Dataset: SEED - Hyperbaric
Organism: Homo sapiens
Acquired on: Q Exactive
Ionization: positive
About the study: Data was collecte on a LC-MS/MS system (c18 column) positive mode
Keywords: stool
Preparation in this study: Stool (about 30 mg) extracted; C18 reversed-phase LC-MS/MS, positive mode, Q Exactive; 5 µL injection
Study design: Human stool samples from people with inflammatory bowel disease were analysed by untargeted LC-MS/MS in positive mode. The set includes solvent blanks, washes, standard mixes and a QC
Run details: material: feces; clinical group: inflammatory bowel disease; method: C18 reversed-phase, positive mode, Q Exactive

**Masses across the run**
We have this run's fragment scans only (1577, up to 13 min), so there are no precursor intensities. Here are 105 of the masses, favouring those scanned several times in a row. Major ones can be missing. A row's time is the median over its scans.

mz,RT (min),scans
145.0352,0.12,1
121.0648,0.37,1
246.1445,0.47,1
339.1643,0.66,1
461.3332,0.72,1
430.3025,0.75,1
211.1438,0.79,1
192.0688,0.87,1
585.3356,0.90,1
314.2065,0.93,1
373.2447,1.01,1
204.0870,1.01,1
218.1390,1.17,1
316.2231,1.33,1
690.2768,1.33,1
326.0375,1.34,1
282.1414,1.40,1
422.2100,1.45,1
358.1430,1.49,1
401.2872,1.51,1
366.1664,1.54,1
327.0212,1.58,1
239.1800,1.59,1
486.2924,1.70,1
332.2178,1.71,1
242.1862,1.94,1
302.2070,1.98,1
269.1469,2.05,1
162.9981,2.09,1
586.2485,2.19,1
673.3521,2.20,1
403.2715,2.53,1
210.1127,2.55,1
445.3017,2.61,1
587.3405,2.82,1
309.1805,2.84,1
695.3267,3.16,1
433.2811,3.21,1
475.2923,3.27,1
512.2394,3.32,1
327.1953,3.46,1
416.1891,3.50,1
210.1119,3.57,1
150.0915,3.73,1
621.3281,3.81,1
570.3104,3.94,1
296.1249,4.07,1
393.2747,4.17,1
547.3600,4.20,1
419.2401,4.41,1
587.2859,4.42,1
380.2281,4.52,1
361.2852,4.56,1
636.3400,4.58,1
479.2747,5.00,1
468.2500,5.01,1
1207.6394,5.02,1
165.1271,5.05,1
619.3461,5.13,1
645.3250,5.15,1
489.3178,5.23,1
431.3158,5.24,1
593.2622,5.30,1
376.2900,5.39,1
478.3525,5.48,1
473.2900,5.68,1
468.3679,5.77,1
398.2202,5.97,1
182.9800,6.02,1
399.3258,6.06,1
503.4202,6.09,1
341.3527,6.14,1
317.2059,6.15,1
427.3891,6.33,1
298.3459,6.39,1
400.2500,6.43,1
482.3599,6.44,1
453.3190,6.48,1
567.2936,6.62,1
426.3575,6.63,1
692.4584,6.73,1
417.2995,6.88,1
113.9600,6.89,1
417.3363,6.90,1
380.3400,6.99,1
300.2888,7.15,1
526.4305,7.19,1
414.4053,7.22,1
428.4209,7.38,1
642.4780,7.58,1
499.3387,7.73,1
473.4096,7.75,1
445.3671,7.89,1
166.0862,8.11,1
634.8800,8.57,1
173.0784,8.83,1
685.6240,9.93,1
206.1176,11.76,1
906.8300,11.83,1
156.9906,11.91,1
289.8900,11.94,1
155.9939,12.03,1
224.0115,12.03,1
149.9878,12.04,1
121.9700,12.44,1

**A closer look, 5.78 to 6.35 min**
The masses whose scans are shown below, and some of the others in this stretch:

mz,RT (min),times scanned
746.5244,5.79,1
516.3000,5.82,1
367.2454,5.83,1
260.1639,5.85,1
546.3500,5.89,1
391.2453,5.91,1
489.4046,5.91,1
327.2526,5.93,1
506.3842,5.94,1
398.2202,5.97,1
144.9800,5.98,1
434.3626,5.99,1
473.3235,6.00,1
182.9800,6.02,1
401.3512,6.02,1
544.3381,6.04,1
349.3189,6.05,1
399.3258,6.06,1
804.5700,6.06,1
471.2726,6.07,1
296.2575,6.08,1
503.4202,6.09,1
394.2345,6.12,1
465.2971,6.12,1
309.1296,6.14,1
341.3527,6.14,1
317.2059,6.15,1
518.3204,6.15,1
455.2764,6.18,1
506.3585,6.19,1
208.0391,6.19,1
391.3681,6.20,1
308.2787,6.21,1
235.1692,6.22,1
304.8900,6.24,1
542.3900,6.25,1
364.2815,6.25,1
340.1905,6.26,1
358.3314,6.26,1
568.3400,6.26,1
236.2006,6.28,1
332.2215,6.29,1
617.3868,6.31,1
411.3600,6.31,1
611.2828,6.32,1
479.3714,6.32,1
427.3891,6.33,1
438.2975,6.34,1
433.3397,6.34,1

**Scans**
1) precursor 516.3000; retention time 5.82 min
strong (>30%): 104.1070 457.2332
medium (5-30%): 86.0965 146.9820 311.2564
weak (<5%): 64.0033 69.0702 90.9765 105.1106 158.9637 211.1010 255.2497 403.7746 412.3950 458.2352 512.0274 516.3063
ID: Low-mass fragments fit 104.1070 C5H14NO+, 86.0965 C5H12N+. Possible markers: 104.1070 (choline), 86.0965 (leucine or isoleucine immonium).

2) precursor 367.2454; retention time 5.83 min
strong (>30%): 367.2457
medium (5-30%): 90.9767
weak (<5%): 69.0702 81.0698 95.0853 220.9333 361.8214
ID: Ion formula probably C19H36NaO5+. Another ion of the same compound would help confirm this.

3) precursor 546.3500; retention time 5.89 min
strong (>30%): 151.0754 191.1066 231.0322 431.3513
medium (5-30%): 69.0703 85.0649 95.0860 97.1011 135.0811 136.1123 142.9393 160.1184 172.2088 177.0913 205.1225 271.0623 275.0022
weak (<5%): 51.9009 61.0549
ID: Low-mass fragments fit 136.1123 C9H14N+, 135.0811 C9H11O+, 97.1011 C7H13+, 95.0860 C7H11+, 85.0649 C5H9O+, 69.0703 C5H9+.

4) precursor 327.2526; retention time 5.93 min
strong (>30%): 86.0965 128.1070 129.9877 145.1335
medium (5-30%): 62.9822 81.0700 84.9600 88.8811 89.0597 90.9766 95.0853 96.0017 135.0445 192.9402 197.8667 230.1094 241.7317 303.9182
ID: Low-mass fragments fit 95.0853 C7H11+, 89.0597 C4H9O2+, 86.0965 C5H12N+, 81.0700 C6H9+. Possible markers: 86.0965 (leucine or isoleucine immonium).

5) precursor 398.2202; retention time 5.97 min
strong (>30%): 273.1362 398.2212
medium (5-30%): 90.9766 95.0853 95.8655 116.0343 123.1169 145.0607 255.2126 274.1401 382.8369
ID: Low-mass fragments fit 145.0607 C5H9N2O3+, 123.1169 C9H15+, 116.0343 C4H6NO3+, 95.0853 C7H11+.

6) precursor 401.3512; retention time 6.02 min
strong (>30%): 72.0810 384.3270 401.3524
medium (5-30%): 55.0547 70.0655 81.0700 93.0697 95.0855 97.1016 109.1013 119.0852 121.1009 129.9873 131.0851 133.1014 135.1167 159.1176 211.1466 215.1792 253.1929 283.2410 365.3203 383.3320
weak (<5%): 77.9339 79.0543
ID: A weak lead: FA 22:5 amide of putrescine, C26H44N2O, [M+H]+. (p = 0.51).
Annotated peaks: 401.3524 = precursor; 384.3270 = C26H42NO+ (loss of NH3); 283.2410 = C21H31+ (loss of C5H14N2O); 215.1792 = C16H23+ (loss of C10H22N2O); 159.1176 = C12H15+; 135.1167 = C10H15+; 133.1014 = C10H13+; 131.0851 = C10H11+; 121.1009 = C9H13+; 119.0852 = C9H11+; 109.1013 = C8H13+; 97.1016 = C7H13+; 95.0855 = C7H11+; 93.0697 = C7H9+; 81.0700 = C6H9+; 79.0543 = C6H7+; 72.0810 = C4H10N+; 70.0655 = C4H8N+; 55.0547 = C4H7+

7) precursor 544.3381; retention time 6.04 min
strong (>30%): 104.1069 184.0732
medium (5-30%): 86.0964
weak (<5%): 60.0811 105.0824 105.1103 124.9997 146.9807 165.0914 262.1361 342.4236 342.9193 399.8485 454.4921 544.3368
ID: A weak lead: LPC 20:4, C28H50NO7P, [M+H]+. (p = 0.61).
Annotated peaks: 544.3368 = precursor; 184.0732 = C5H15NO4P+; 104.1069 = C5H14NO+; 86.0964 = C5H12N+

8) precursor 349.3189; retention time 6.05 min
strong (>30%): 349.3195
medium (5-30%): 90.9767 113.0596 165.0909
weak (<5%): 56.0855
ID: Ion formula C20H42N2NaO+; adduct and structure open. Another ion of the same compound would help confirm this.

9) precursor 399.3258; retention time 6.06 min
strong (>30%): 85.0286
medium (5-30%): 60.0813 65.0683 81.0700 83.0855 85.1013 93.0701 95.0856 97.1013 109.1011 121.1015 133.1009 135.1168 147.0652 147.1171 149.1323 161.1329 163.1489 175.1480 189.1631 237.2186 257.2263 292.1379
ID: Candidate ion formulas, none certain: C27H43O2+, score 0.83. If C27H43O2+: assigned ions: 257.2263 C19H29+, 189.1631 C14H21+, 175.1480 C13H19+, 163.1489 C12H19+, 161.1329 C12H17+, 149.1323 C11H17+, 147.1171 C11H15+, 135.1168 C10H15+, 133.1009 C10H13+, 121.1015 C9H13+, 109.1011 C8H13+, 97.1013 C7H13+, 95.0856 C7H11+, 93.0701 C7H9+, 85.1013 C6H13+, 85.0286 C4H5O2+, 83.0855 C6H11+, 81.0700 C6H9+.

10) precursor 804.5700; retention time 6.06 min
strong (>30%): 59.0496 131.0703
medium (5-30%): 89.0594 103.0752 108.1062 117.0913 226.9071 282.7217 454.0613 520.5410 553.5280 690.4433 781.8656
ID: Ion formula probably C39H82NO15+. (p = 0.69).
Annotated peaks: 131.0703 = C6H11O3+; 117.0913 = C6H13O2+; 103.0752 = C5H11O2+; 89.0594 = C4H9O2+; 59.0496 = C3H7O+
Structure candidates for C39H78O15 [M+NH4]+, most likely first: CC(O)COC(C)COC(C)COC(C)COC(C)COC(C)COC(C)COC(C)COC(C)COC(C)COC(C)COC(C)COC(C)C(=O)O (in silico): 0.11; CC(O)COC(C)COC(C)COC(C)COC(C)COC(C)COC(C)COC(C)COC(C)COC(C)COC(C)COC(C)COCCC(=O)O: 0.06; not listed: 0.83

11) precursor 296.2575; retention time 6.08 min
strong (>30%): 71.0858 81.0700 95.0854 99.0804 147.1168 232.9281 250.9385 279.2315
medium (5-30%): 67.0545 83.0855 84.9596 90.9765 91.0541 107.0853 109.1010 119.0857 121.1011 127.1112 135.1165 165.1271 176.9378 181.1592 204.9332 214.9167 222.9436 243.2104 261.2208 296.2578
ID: Ion formula C18H34NO2+; adduct and structure open. (p = 0.99).
Annotated peaks: 296.2578 = precursor; 279.2315 = C18H31O2+ (loss of NH3); 261.2208 = C18H29O+ (loss of H2O + NH3); 243.2104 = C18H27+ (loss of 2 H2O + NH3); 181.1592 = C12H21O+ (loss of C6H13NO); 165.1271 = C11H17O+ (loss of C7H17NO); 147.1168 = C11H15+; 135.1165 = C10H15+ (loss of C8H19NO2); 127.1112 = C8H15O+ (loss of C10H19NO); 121.1011 = C9H13+ (loss of C9H21NO2); 119.0857 = C9H11+; 109.1010 = C8H13+ (loss of C10H21NO2); 107.0853 = C8H11+ (loss of C10H23NO2); 99.0804 = C6H11O+ (loss of C12H23NO); 95.0854 = C7H11+; 91.0541 = C7H7+; 83.0855 = C6H11+; 81.0700 = C6H9+; 71.0858 = C5H11+; 67.0545 = C5H7+

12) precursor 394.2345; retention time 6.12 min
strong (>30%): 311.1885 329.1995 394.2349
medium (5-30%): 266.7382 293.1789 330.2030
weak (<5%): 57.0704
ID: Ion C23H33NNaO3+, likely [M+Na]+ of C23H33NO3; structure open. Another ion of the same compound would help confirm this. (p = 0.81).
Annotated peaks: 394.2349 = precursor; 329.1995 = C20H27NO3+•; 311.1885 = C20H25NO2+•; 57.0704 = C4H9+

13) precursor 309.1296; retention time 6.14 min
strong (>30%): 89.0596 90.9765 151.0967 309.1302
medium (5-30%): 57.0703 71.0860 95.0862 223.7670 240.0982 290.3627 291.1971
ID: Low-mass fragments fit 151.0967 C6H15O4+, 95.0862 C7H11+, 89.0596 C4H9O2+, 71.0860 C5H11+, 57.0703 C4H9+. Possible markers: 89.0596 (polyethylene glycol unit).

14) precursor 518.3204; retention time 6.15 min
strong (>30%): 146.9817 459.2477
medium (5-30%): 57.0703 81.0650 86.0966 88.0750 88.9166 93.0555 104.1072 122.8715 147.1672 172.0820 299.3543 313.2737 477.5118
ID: Likely the lipid LPC 16:0 (C24H50NO7P, [M+Na]+). (p = 0.78).
Annotated peaks: 459.2477 = C21H41NaO7P+ (loss of C3H9N); 313.2737 = C19H37O3+; 146.9817 = C2H5NaO4P+; 104.1072 = C5H14NO+; 93.0555 = C3H9O3+; 88.0750 = C4H10NO+; 86.0966 = C5H12N+; 57.0703 = C4H9+

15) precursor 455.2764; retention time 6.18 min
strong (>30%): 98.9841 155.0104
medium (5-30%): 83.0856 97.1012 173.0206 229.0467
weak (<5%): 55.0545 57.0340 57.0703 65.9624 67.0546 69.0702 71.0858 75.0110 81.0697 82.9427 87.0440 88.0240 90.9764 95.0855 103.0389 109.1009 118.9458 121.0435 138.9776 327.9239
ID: A weak lead: LPG O-15:1, C21H43O8P, [M+H]+. (p = 0.50).
Annotated peaks: 229.0467 = C6H14O7P+; 173.0206 = C3H10O6P+; 155.0104 = C3H8O5P+; 98.9841 = H4O4P+; 97.1012 = C7H13+; 83.0856 = C6H11+; 71.0858 = C5H11+; 57.0340 = C3H5O+

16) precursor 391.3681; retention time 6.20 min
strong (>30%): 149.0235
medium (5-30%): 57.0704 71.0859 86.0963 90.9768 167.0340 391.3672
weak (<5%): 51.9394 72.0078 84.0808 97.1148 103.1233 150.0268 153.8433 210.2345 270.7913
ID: Low-mass fragments fit 86.0963 C5H12N+, 71.0859 C5H11+, 57.0704 C4H9+. Possible markers: 86.0963 (leucine or isoleucine immonium).

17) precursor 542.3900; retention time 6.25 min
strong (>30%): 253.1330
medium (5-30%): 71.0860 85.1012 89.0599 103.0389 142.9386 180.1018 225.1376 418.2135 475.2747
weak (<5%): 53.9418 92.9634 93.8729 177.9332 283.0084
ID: Ion formula probably C26H56NO10+. This spectrum alone may not be enough to confirm it.

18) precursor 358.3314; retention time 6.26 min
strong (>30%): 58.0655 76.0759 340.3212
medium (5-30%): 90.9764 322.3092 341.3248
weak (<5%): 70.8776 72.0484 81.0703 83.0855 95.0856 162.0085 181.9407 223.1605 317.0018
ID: [M+H]+ of C21H43NO3; a weak lead is 12-hydroxy-N-(2-hydroxypropyl)octadecanamide, CCCCCCC(O)CCCCCCCCCCC(=O)NCC(C)O or something close to it. (p = 0.54). Class: Fatty Acyls.
Annotated peaks: 340.3212 = C21H42NO2+ (loss of H2O); 322.3092 = C21H40NO+ (loss of 2 H2O); 76.0759 = C3H10NO+; 58.0655 = C3H8N+

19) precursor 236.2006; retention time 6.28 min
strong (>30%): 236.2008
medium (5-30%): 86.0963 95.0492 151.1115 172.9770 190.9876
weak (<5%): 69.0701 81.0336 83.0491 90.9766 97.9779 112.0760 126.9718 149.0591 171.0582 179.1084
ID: Ion formula C15H26NO+; adduct and structure open.

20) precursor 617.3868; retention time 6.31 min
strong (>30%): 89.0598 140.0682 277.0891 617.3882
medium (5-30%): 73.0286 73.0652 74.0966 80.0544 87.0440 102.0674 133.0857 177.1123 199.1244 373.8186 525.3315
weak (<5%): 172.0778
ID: Low-mass fragments fit 89.0598 C4H9O2+, 87.0440 C4H7O2+, 74.0966 C4H12N+, 73.0652 C4H9O+, 73.0286 C3H5O2+. Possible markers: 89.0598 (polyethylene glycol unit).

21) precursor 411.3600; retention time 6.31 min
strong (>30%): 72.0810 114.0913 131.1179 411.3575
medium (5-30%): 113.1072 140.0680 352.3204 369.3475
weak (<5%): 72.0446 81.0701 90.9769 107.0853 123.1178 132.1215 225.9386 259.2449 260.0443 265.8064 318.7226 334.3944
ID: Ion C24H47N2O3+, likely [M+H]+ of C24H46N2O3; structure open. (p = 0.83).
Annotated peaks: 411.3575 = precursor; 369.3475 = C22H45N2O2+ (loss of C2H2O); 352.3204 = C22H42NO2+ (loss of C2H5NO); 131.1179 = C6H15N2O+; 114.0913 = C6H12NO+; 113.1072 = C6H13N2+; 72.0810 = C4H10N+

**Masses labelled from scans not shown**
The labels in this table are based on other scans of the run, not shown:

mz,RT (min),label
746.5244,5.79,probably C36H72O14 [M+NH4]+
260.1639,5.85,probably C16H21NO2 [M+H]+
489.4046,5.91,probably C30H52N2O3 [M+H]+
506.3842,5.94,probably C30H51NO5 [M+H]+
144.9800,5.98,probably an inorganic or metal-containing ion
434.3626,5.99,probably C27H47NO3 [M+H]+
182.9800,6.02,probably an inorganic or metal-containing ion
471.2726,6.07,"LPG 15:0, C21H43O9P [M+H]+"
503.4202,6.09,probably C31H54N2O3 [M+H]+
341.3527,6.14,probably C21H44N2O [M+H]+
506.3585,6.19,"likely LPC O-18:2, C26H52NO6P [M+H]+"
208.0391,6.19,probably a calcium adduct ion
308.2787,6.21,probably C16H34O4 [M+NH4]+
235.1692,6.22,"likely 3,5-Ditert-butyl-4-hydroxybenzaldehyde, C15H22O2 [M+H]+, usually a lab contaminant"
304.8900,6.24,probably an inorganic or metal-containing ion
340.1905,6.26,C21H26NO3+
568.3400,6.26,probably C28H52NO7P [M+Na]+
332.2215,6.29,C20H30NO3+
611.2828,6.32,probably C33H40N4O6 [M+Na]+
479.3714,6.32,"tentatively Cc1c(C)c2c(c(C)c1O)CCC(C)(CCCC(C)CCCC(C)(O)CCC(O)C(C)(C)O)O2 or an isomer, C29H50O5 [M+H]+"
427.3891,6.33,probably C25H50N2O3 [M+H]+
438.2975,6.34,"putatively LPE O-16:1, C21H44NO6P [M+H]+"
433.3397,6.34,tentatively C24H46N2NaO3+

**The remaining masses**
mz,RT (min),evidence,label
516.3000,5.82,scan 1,unknown
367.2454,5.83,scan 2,tentatively C19H36NaO5+
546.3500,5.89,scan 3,unknown
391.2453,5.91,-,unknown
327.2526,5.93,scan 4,unknown
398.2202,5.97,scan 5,unknown
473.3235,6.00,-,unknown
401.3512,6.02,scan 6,"tentatively FA 22:5 amide of putrescine, C26H44N2O [M+H]+"
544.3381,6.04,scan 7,"tentatively LPC 20:4, C28H50NO7P [M+H]+"
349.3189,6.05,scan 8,probably C20H42N2NaO+
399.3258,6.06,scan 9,unknown
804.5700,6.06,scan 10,tentatively C39H82NO15+
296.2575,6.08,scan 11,C18H34NO2+
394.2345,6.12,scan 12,probably C23H33NO3 [M+Na]+
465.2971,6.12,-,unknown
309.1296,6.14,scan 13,unknown
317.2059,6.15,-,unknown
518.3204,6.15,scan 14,"likely LPC 16:0, C24H50NO7P [M+Na]+"
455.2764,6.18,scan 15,"tentatively LPG O-15:1, C21H43O8P [M+H]+"
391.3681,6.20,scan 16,unknown
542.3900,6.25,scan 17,tentatively C26H56NO10+
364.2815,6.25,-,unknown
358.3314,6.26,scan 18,"tentatively 12-hydroxy-N-(2-hydroxypropyl)octadecanamide or an isomer, C21H43NO3 [M+H]+, usually a lab contaminant"
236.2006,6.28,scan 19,probably C15H26NO+
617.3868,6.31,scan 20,unknown
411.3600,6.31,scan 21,probably C24H46N2O3 [M+H]+